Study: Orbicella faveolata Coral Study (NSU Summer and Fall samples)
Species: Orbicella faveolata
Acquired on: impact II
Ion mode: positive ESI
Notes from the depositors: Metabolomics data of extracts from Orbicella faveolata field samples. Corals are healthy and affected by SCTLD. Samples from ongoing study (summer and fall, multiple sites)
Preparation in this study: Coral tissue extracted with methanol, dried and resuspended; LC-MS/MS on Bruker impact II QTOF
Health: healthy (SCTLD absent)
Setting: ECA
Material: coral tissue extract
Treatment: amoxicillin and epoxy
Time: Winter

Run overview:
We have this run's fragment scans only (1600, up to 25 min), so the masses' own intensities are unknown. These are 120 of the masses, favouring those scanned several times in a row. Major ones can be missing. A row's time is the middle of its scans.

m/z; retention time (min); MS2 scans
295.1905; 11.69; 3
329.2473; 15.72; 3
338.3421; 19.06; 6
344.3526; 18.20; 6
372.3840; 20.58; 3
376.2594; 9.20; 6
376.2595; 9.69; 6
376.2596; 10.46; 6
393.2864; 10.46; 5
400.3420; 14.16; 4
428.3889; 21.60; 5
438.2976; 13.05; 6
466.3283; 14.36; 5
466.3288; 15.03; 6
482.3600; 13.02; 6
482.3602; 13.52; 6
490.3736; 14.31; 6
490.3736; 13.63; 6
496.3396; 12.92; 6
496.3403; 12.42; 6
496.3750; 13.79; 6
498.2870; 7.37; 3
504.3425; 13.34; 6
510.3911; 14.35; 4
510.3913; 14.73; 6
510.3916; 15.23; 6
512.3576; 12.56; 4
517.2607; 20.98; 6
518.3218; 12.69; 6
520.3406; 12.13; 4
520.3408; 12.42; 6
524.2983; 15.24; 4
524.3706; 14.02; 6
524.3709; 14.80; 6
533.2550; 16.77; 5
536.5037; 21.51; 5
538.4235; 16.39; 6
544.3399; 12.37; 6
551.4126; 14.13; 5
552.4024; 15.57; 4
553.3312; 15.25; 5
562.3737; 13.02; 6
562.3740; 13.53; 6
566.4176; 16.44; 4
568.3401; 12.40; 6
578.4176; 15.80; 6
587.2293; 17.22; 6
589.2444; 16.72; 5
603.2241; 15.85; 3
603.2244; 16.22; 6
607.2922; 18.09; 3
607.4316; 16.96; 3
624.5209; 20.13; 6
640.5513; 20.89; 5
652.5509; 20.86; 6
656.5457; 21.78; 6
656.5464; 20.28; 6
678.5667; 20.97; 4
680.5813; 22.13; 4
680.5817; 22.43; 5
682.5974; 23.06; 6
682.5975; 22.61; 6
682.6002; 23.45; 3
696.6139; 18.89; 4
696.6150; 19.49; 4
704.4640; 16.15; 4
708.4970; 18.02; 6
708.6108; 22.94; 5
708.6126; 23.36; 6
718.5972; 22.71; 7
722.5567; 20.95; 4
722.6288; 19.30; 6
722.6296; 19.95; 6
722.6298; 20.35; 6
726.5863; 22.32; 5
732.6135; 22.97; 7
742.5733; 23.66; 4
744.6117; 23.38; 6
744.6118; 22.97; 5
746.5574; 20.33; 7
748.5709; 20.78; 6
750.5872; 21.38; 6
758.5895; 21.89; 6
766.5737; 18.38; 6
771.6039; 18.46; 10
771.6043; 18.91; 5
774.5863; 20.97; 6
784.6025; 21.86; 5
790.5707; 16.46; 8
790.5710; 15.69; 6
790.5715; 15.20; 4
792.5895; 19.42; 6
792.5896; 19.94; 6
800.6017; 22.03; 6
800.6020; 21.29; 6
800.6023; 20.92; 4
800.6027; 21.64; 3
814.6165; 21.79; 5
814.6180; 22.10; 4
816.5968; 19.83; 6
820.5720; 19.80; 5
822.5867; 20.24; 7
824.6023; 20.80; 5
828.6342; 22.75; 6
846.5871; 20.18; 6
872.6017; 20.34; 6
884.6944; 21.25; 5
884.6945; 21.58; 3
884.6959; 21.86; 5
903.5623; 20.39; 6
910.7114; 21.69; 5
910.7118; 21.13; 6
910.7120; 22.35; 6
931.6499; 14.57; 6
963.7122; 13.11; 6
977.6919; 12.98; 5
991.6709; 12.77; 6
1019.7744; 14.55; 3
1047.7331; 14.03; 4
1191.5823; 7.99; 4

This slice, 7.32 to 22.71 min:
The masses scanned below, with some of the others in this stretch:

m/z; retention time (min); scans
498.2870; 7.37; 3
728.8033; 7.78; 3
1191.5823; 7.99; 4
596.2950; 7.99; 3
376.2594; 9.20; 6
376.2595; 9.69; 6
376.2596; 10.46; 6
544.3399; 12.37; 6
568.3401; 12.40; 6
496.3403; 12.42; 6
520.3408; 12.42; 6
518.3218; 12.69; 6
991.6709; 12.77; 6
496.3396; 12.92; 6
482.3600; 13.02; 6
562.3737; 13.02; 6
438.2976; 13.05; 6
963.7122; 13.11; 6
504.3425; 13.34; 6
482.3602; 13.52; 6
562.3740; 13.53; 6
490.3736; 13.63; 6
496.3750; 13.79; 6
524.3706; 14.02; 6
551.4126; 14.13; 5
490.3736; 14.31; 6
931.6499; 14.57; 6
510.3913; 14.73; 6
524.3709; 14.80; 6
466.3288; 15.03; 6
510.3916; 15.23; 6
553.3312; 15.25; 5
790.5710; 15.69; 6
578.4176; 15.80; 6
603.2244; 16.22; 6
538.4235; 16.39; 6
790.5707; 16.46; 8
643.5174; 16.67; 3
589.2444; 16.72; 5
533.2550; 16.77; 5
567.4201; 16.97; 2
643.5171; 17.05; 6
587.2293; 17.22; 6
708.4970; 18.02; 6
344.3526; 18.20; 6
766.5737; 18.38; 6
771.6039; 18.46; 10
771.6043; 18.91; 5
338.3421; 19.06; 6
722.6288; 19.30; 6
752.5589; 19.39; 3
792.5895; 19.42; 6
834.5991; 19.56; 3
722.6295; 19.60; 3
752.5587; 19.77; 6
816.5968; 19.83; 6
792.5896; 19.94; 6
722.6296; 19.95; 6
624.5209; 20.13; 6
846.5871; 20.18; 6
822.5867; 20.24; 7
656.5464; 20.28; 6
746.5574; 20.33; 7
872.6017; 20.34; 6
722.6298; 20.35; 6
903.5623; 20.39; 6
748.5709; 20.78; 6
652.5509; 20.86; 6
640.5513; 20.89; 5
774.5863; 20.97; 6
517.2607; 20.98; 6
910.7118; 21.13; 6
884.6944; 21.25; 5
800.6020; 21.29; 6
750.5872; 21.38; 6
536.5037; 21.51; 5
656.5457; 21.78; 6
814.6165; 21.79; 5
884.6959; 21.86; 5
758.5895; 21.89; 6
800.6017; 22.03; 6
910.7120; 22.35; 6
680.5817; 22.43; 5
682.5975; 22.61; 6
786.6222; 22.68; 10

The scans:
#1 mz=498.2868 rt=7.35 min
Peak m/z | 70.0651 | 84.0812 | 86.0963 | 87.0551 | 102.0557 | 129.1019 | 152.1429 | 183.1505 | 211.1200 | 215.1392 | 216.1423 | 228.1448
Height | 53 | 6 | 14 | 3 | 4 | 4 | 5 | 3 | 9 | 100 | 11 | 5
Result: Fragments with one fitting formula: 152.1429 C10H18N+, 86.0963 C5H12N+, 84.0812 C5H10N+, 70.0651 C4H8N+. No formula scored well. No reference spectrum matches.

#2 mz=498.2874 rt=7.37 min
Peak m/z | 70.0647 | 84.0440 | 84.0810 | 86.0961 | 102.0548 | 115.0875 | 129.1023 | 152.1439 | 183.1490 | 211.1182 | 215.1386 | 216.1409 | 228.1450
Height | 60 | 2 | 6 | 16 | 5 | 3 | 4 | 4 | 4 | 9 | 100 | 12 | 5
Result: Ion formula probably C26H44NO6S+. The call may need more than this one scan. Much of the strong signal is not assigned to this ion.

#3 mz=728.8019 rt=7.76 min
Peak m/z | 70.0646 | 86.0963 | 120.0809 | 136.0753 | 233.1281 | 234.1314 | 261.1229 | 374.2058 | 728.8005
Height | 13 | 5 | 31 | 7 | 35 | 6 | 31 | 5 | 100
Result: Fragments with one fitting formula: 120.0809 C8H10N+, 86.0963 C5H12N+, 70.0646 C4H8N+. No formula scored well. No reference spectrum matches.

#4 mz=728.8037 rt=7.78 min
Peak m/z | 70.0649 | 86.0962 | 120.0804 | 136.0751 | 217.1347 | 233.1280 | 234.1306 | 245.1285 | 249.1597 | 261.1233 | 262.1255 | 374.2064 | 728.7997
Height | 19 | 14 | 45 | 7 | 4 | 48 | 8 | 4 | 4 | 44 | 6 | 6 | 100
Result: Fragments with one fitting formula: 120.0804 C8H10N+, 86.0962 C5H12N+, 70.0649 C4H8N+. No formula scored well. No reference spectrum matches.

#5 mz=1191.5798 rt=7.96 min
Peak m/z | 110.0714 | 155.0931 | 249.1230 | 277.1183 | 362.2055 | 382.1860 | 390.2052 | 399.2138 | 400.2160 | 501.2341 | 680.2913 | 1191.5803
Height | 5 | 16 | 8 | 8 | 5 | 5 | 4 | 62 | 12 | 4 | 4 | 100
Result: Ion formula probably C60H79N12O14+.

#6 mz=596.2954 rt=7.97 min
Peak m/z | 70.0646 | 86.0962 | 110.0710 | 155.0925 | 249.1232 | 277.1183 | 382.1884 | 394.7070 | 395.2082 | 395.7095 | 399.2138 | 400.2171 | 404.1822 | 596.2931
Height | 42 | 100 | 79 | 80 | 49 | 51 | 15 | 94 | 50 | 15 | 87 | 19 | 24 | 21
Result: Fragments with one fitting formula: 155.0925 C6H11N4O+, 110.0710 C5H8N3+, 86.0962 C5H12N+, 70.0646 C4H8N+. No formula scored well. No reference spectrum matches.

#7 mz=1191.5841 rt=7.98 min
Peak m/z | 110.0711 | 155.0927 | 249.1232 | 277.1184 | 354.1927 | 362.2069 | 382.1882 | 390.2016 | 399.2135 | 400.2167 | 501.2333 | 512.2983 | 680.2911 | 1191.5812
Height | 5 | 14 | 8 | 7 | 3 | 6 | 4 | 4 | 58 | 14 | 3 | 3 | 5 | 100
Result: Assigned product ions: 362.2069 C19H28N3O4+, 249.1232 C13H17N2O3+, 155.0927 C6H11N4O+, 110.0711 C5H8N3+. Ion formula probably C60H79N12O14+.

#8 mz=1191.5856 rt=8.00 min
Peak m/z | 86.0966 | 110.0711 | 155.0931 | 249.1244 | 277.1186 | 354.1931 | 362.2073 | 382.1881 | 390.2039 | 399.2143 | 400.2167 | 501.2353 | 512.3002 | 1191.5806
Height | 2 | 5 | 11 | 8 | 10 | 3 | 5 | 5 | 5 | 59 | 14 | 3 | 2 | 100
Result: Ion formula probably C60H79N12O14+.

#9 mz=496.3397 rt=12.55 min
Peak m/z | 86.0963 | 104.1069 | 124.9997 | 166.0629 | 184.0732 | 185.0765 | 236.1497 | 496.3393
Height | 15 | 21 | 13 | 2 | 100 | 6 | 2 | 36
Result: Fragments: 124.9997 C2H6O4P+, 104.1069 C5H14NO+, 86.0963 C5H12N+. [M+H]+ of LPC 16:0, C24H50NO7P (rule-based lipid annotation). Branching and the place of the chain on the backbone are not determined.

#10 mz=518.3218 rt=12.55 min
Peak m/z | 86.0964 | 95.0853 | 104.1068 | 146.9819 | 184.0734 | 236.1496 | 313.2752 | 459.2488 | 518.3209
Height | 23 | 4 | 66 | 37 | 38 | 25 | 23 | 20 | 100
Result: C24H50NO7P, [M+Na]+: LPC 16:0 or an isomer (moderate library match). Branching and the place of the chain on the backbone are not determined.

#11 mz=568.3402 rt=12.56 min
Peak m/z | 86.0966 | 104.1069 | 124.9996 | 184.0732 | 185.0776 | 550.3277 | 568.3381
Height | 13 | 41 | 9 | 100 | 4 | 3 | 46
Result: Peaks explained: 104.1069 C5H14NO+, 86.0966 C5H12N+. Level 3: LPC 22:6 | C30H50NO7P | [M+H]+.

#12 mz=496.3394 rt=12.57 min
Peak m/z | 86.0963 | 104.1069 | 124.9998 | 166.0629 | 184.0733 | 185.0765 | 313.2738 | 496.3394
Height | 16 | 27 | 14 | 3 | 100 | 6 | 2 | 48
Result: Lipid: LPC 16:0 (C24H50NO7P, [M+H]+).

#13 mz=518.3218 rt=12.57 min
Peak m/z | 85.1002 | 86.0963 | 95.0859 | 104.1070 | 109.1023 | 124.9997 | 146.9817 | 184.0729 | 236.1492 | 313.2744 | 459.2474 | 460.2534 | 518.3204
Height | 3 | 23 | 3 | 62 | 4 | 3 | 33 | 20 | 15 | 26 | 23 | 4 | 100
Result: LPC 16:0, C24H50NO7P, [M+Na]+ (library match). Branching and the place of the chain on the backbone are not determined.

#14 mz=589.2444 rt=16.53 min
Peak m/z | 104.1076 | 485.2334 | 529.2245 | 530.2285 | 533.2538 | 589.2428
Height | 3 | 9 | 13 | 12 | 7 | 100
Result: Mass differences fit C2H4O2 to 529.2245. Fragments with one fitting formula: 104.1076 C5H14NO+. No formula scored well. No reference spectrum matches.

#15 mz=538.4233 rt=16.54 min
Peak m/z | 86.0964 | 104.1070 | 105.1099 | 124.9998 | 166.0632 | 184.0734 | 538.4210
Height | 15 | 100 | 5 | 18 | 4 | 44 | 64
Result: Ion C28H61NO6P+, likely [M+H]+ of C28H60NO6P; structure open.

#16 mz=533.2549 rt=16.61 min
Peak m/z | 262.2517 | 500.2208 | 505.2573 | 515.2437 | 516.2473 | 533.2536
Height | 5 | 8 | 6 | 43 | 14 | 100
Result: Mass differences fit H2O to 515.2437. Ion C33H33N4O3+, likely [M+H]+ of C33H32N4O3; structure open. Likely class: Tetrapyrroles and derivatives. A better scan would help confirm this.

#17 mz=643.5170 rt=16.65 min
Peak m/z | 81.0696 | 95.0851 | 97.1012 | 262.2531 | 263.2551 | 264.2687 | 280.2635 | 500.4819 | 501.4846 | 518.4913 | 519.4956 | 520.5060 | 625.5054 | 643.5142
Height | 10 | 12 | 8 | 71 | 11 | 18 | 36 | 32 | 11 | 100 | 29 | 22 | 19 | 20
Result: Mass differences fit H2O to 625.5054. [M+H]+ of C36H71N2O5P; a weak lead is CCCCCCCCCC=CCCC=CC(O)C(COP(=O)(O)CCN)NC(=O)CCCCCCCCCCCCCCC or something close to it.

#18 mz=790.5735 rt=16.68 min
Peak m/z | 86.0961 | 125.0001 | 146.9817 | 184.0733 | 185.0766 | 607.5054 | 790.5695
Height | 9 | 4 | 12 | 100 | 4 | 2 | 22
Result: Ion formula probably C44H82NNaO7P+.

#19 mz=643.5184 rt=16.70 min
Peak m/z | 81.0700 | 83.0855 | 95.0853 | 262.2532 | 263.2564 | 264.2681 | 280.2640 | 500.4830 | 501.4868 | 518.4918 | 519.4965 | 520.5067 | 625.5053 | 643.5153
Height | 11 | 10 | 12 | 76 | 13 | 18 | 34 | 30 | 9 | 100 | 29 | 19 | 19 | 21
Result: [M+H]+ of C36H71N2O5P; a weak lead is CCCCCCCCCC=CCCC=CC(O)C(COP(=O)(O)CCN)NC(=O)CCCCCCCCCCCCCCC or something close to it.

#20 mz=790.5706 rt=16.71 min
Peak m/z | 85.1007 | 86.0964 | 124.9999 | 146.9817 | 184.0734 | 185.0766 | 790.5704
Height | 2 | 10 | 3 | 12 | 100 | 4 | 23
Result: Fragment formulas: 146.9817 C2H5NaO4P+, 86.0964 C5H12N+. Ion formula probably C44H82NNaO7P+.

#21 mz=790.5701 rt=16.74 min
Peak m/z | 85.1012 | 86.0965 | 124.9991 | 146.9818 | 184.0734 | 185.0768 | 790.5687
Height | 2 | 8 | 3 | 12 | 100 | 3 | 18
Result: Assigned ions: 146.9818 C2H5NaO4P+, 86.0965 C5H12N+. Ion formula probably C44H82NNaO7P+. Likely class: Glycerophospholipids.

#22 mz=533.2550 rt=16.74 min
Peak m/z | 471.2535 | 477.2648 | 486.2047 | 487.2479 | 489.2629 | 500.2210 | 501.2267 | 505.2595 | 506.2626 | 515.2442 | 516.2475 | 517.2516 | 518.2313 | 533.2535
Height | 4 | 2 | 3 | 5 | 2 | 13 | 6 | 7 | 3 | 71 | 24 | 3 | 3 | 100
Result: Mass differences fit H2O to 515.2442, CO to 505.2595. Ion C33H33N4O3+, likely [M+H]+ of C33H32N4O3; structure open. Likely class: Tetrapyrroles and derivatives.

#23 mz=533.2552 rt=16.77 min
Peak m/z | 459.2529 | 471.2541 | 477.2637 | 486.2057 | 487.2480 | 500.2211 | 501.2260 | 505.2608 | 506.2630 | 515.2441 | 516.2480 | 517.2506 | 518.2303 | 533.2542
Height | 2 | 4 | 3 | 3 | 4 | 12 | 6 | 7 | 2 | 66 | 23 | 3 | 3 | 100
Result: Mass differences fit H2O to 515.2441, CO to 505.2608. Ion formula probably C33H33N4O3+.

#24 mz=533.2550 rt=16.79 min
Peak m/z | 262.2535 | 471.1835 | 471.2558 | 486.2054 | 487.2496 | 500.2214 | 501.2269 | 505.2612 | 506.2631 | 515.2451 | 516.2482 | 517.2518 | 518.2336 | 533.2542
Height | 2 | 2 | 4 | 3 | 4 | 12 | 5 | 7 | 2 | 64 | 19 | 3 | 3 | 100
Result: Mass differences fit H2O to 515.2451, CO to 505.2612. Fragments: 515.2451 C33H31N4O2+, 505.2612 C32H33N4O2+, 487.2496 C32H31N4O+, 471.2558 C32H31N4+. Ion C33H33N4O3+, likely [M+H]+ of C33H32N4O3; structure open.

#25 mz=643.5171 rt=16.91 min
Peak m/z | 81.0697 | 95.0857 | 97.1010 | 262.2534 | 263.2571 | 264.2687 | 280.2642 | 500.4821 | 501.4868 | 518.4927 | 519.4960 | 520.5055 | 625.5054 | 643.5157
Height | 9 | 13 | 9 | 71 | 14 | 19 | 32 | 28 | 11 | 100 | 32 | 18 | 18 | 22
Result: Mass differences fit H2O to 625.5054. Ion formula probably C36H72N2O5P+.
Ranked candidates for C36H71N2O5P [M+H]+:
CCCCCCCCCC=CCCC=CC(O)C(COP(=O)(O)CCN)NC(=O)CCCCCCCCCCCCCCC (0.55)
none of these (0.45)

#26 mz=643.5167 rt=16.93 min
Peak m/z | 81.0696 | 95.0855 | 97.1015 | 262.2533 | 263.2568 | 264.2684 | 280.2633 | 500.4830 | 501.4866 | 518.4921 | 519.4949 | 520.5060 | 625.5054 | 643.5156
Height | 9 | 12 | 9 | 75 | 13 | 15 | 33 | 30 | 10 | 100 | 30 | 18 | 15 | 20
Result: Mass differences fit H2O to 625.5054. [M+H]+ of C36H71N2O5P; a weak lead is CCCCCCCCCC=CCCC=CC(O)C(COP(=O)(O)CCN)NC(=O)CCCCCCCCCCCCCCC or something close to it.

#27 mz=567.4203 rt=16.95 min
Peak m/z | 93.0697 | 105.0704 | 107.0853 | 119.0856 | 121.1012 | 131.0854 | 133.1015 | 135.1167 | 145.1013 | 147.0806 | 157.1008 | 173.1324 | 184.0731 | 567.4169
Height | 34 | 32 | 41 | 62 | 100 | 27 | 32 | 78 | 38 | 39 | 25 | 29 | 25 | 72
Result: Ion formula probably C40H55O2+.
Ranked candidates for C40H54O2 [M+H]+:
Eschscholtzxanthin, CC(C=CC=CC(C)=CC=CC(C)=CC=C1C(C)=CC(O)CC1(C)C)=CC=CC(C)=CC=C1C(C)=CC(O)CC1(C)C (0.21)
CC(C=CC=C(C)C=CC1C(C)=CC=CC1(C)C)=CC=CC=C(C)C=CC=C(C)C(=O)CC1=C(C)CC(O)CC1(C)C (in silico) (0.03)
none of these (0.76)

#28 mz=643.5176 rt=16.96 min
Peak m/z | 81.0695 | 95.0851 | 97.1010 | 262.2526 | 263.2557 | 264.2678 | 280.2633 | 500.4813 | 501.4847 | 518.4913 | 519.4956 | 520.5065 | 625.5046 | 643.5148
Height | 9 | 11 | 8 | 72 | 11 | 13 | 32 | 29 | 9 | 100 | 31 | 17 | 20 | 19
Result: Fragments: 518.4913 C34H64NO2+, 262.2526 C18H32N+. [M+H]+ of C36H71N2O5P; a weak lead is CCCCCCCCCC=CCCC=CC(O)C(COP(=O)(O)CCN)NC(=O)CCCCCCCCCCCCCCC or something close to it.

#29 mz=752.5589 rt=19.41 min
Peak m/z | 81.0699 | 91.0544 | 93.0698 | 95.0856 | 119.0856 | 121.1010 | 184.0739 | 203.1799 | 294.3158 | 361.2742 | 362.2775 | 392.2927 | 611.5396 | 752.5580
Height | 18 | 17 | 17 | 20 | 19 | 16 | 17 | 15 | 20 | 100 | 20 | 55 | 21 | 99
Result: Ion formula C43H79NO7P+; adduct and structure open. Likely class: Glycerophospholipids.

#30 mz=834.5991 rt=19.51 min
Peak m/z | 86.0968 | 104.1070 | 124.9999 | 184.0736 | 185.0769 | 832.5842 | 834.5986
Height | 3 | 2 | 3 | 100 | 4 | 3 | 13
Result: Fragments are those of a phosphatidylcholine. Mass fits PC 40:6, C48H84NO8P, as [M+H]+. Sum composition; the individual chains are not resolved.

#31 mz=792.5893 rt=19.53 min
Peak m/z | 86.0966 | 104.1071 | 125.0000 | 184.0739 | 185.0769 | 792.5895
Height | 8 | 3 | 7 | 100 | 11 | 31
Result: [M+H]+ of PC O-38:6, C46H82NO7P (rule-based lipid annotation).

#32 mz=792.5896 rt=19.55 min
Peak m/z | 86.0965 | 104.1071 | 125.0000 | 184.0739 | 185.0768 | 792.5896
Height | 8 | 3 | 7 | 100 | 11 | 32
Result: Peaks explained: 125.0000 C2H6O4P+, 86.0965 C5H12N+. Level 3: PC O-38:6 | C46H82NO7P | [M+H]+. Sum composition; the individual chains are not resolved.

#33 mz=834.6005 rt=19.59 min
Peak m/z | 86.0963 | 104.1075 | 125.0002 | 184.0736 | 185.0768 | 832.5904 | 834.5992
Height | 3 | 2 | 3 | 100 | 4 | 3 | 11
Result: phosphatidylcholine; PC 40:6; C48H84NO8P; [M+H]+. Sum composition; the individual chains are not resolved.

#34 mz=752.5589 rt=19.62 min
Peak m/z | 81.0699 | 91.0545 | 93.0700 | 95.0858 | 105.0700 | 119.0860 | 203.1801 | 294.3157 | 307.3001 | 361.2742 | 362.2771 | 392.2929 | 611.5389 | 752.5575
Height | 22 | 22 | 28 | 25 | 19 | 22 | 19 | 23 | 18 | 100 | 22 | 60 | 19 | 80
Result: Ion formula C43H79NO7P+; adduct and structure open. Likely class: Glycerophospholipids.

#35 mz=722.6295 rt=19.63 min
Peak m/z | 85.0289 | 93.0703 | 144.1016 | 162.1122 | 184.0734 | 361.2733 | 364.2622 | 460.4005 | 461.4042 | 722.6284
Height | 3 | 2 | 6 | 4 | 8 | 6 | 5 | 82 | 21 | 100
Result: Peaks explained: 460.4005 C26H54NO5+, 364.2622 C25H34NO+, 361.2733 C23H37O3+. Level 4: C44H84NO6+.

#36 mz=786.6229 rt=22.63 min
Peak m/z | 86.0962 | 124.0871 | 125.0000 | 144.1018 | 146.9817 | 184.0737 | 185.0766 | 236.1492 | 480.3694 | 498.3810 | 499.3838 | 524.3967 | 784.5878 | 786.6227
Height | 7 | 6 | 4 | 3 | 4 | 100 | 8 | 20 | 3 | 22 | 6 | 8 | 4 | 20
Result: DGTS or DGTA betaine lipid; DGTS 38:5; C48H83NO7; [M+H]+. Sum composition; the individual chains are not resolved.

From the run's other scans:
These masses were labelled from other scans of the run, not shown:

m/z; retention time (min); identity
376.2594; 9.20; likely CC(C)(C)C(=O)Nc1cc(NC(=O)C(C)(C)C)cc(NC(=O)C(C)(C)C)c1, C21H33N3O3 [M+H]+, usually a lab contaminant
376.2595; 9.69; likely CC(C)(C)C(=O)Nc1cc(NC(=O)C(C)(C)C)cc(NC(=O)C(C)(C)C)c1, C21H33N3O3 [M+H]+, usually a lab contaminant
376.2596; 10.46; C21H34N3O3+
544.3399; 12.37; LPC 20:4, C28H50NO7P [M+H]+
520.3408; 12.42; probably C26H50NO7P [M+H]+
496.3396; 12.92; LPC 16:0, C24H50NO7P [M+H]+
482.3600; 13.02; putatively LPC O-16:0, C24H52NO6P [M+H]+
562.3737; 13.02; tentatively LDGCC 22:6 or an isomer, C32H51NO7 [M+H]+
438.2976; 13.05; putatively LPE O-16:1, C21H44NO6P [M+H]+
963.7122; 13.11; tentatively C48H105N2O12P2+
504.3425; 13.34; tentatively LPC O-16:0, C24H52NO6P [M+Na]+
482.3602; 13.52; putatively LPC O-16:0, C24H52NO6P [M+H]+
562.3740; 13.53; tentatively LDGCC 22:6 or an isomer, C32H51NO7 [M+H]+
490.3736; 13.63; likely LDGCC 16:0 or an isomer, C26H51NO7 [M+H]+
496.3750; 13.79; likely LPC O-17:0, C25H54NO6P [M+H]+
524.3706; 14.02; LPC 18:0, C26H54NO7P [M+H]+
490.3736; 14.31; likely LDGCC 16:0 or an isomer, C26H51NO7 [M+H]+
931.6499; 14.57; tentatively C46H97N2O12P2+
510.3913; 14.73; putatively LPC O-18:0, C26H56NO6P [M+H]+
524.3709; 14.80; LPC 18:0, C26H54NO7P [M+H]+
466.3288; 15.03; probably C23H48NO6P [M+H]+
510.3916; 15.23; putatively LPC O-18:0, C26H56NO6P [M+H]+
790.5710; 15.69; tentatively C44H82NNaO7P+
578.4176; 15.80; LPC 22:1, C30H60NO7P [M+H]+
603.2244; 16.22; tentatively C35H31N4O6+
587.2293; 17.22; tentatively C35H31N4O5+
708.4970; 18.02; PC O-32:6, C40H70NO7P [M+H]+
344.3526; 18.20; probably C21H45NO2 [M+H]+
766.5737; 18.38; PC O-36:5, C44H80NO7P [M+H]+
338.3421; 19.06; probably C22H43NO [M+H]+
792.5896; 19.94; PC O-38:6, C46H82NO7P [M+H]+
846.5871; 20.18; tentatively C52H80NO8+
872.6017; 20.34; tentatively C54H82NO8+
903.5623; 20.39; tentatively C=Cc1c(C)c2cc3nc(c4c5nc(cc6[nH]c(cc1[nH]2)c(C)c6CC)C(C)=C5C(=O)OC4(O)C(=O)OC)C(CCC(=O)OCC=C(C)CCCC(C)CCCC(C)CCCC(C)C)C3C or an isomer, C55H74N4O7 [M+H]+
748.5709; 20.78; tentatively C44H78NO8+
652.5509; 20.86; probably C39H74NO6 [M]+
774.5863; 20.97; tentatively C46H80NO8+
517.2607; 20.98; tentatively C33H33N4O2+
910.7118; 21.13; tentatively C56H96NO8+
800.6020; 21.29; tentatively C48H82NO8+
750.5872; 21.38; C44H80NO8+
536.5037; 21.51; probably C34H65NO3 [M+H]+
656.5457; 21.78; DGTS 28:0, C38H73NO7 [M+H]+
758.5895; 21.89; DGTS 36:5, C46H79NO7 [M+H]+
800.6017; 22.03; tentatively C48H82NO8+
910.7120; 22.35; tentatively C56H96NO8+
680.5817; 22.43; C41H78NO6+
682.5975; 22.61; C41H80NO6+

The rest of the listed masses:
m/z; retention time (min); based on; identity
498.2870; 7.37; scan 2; tentatively C26H44NO6S+ (the spectrum may be mixed)
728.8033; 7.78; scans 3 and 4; unlabelled
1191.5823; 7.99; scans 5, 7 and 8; tentatively C60H79N12O14+
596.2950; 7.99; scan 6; unlabelled
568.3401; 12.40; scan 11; LPC 22:6, C30H50NO7P [M+H]+
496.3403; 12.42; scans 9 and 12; LPC 16:0, C24H50NO7P [M+H]+
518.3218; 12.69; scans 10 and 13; putatively LPC 16:0, C24H50NO7P [M+Na]+
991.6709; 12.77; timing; probably [2M+H]+ of the molecule that gives 518.3218 (putatively LPC 16:0)
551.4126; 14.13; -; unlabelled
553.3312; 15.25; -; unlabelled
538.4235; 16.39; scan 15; probably C28H60NO6P [M+H]+
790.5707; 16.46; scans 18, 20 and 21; tentatively C44H82NNaO7P+
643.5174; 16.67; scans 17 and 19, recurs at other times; tentatively CCCCCCCCCC=CCCC=CC(O)C(COP(=O)(O)CCN)NC(=O)CCCCCCCCCCCCCCC or an isomer, C36H71N2O5P [M+H]+ (perhaps background, or a peak's tail)
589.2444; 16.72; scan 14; unlabelled
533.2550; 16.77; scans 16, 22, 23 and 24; probably C33H32N4O3 [M+H]+
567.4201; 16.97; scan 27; tentatively C40H55O2+
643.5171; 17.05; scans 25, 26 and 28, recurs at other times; tentatively CCCCCCCCCC=CCCC=CC(O)C(COP(=O)(O)CCN)NC(=O)CCCCCCCCCCCCCCC or an isomer, C36H71N2O5P [M+H]+ (perhaps background, or a peak's tail)
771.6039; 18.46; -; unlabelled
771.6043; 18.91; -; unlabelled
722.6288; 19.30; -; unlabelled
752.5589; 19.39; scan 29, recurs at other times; C43H79NO7P+ (perhaps background, or a peak's tail)
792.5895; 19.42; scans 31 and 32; PC O-38:6, C46H82NO7P [M+H]+
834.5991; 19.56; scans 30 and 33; PC 40:6, C48H84NO8P [M+H]+
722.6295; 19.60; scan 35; C44H84NO6+
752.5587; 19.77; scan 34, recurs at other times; C43H79NO7P+ (perhaps background, or a peak's tail)
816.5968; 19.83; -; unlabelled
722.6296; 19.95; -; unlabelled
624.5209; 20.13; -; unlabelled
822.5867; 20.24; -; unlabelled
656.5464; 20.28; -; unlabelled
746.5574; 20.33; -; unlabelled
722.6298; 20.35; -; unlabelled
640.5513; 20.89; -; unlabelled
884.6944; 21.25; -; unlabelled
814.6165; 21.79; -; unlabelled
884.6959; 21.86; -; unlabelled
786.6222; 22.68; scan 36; DGTS 38:5, C48H83NO7 [M+H]+

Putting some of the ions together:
- At 12.69 min, 2 masses probably come from one molecule, putatively LPC 16:0 (C24H50NO7P): 518.3218 [M+Na]+ and 991.6709 [2M+H]+.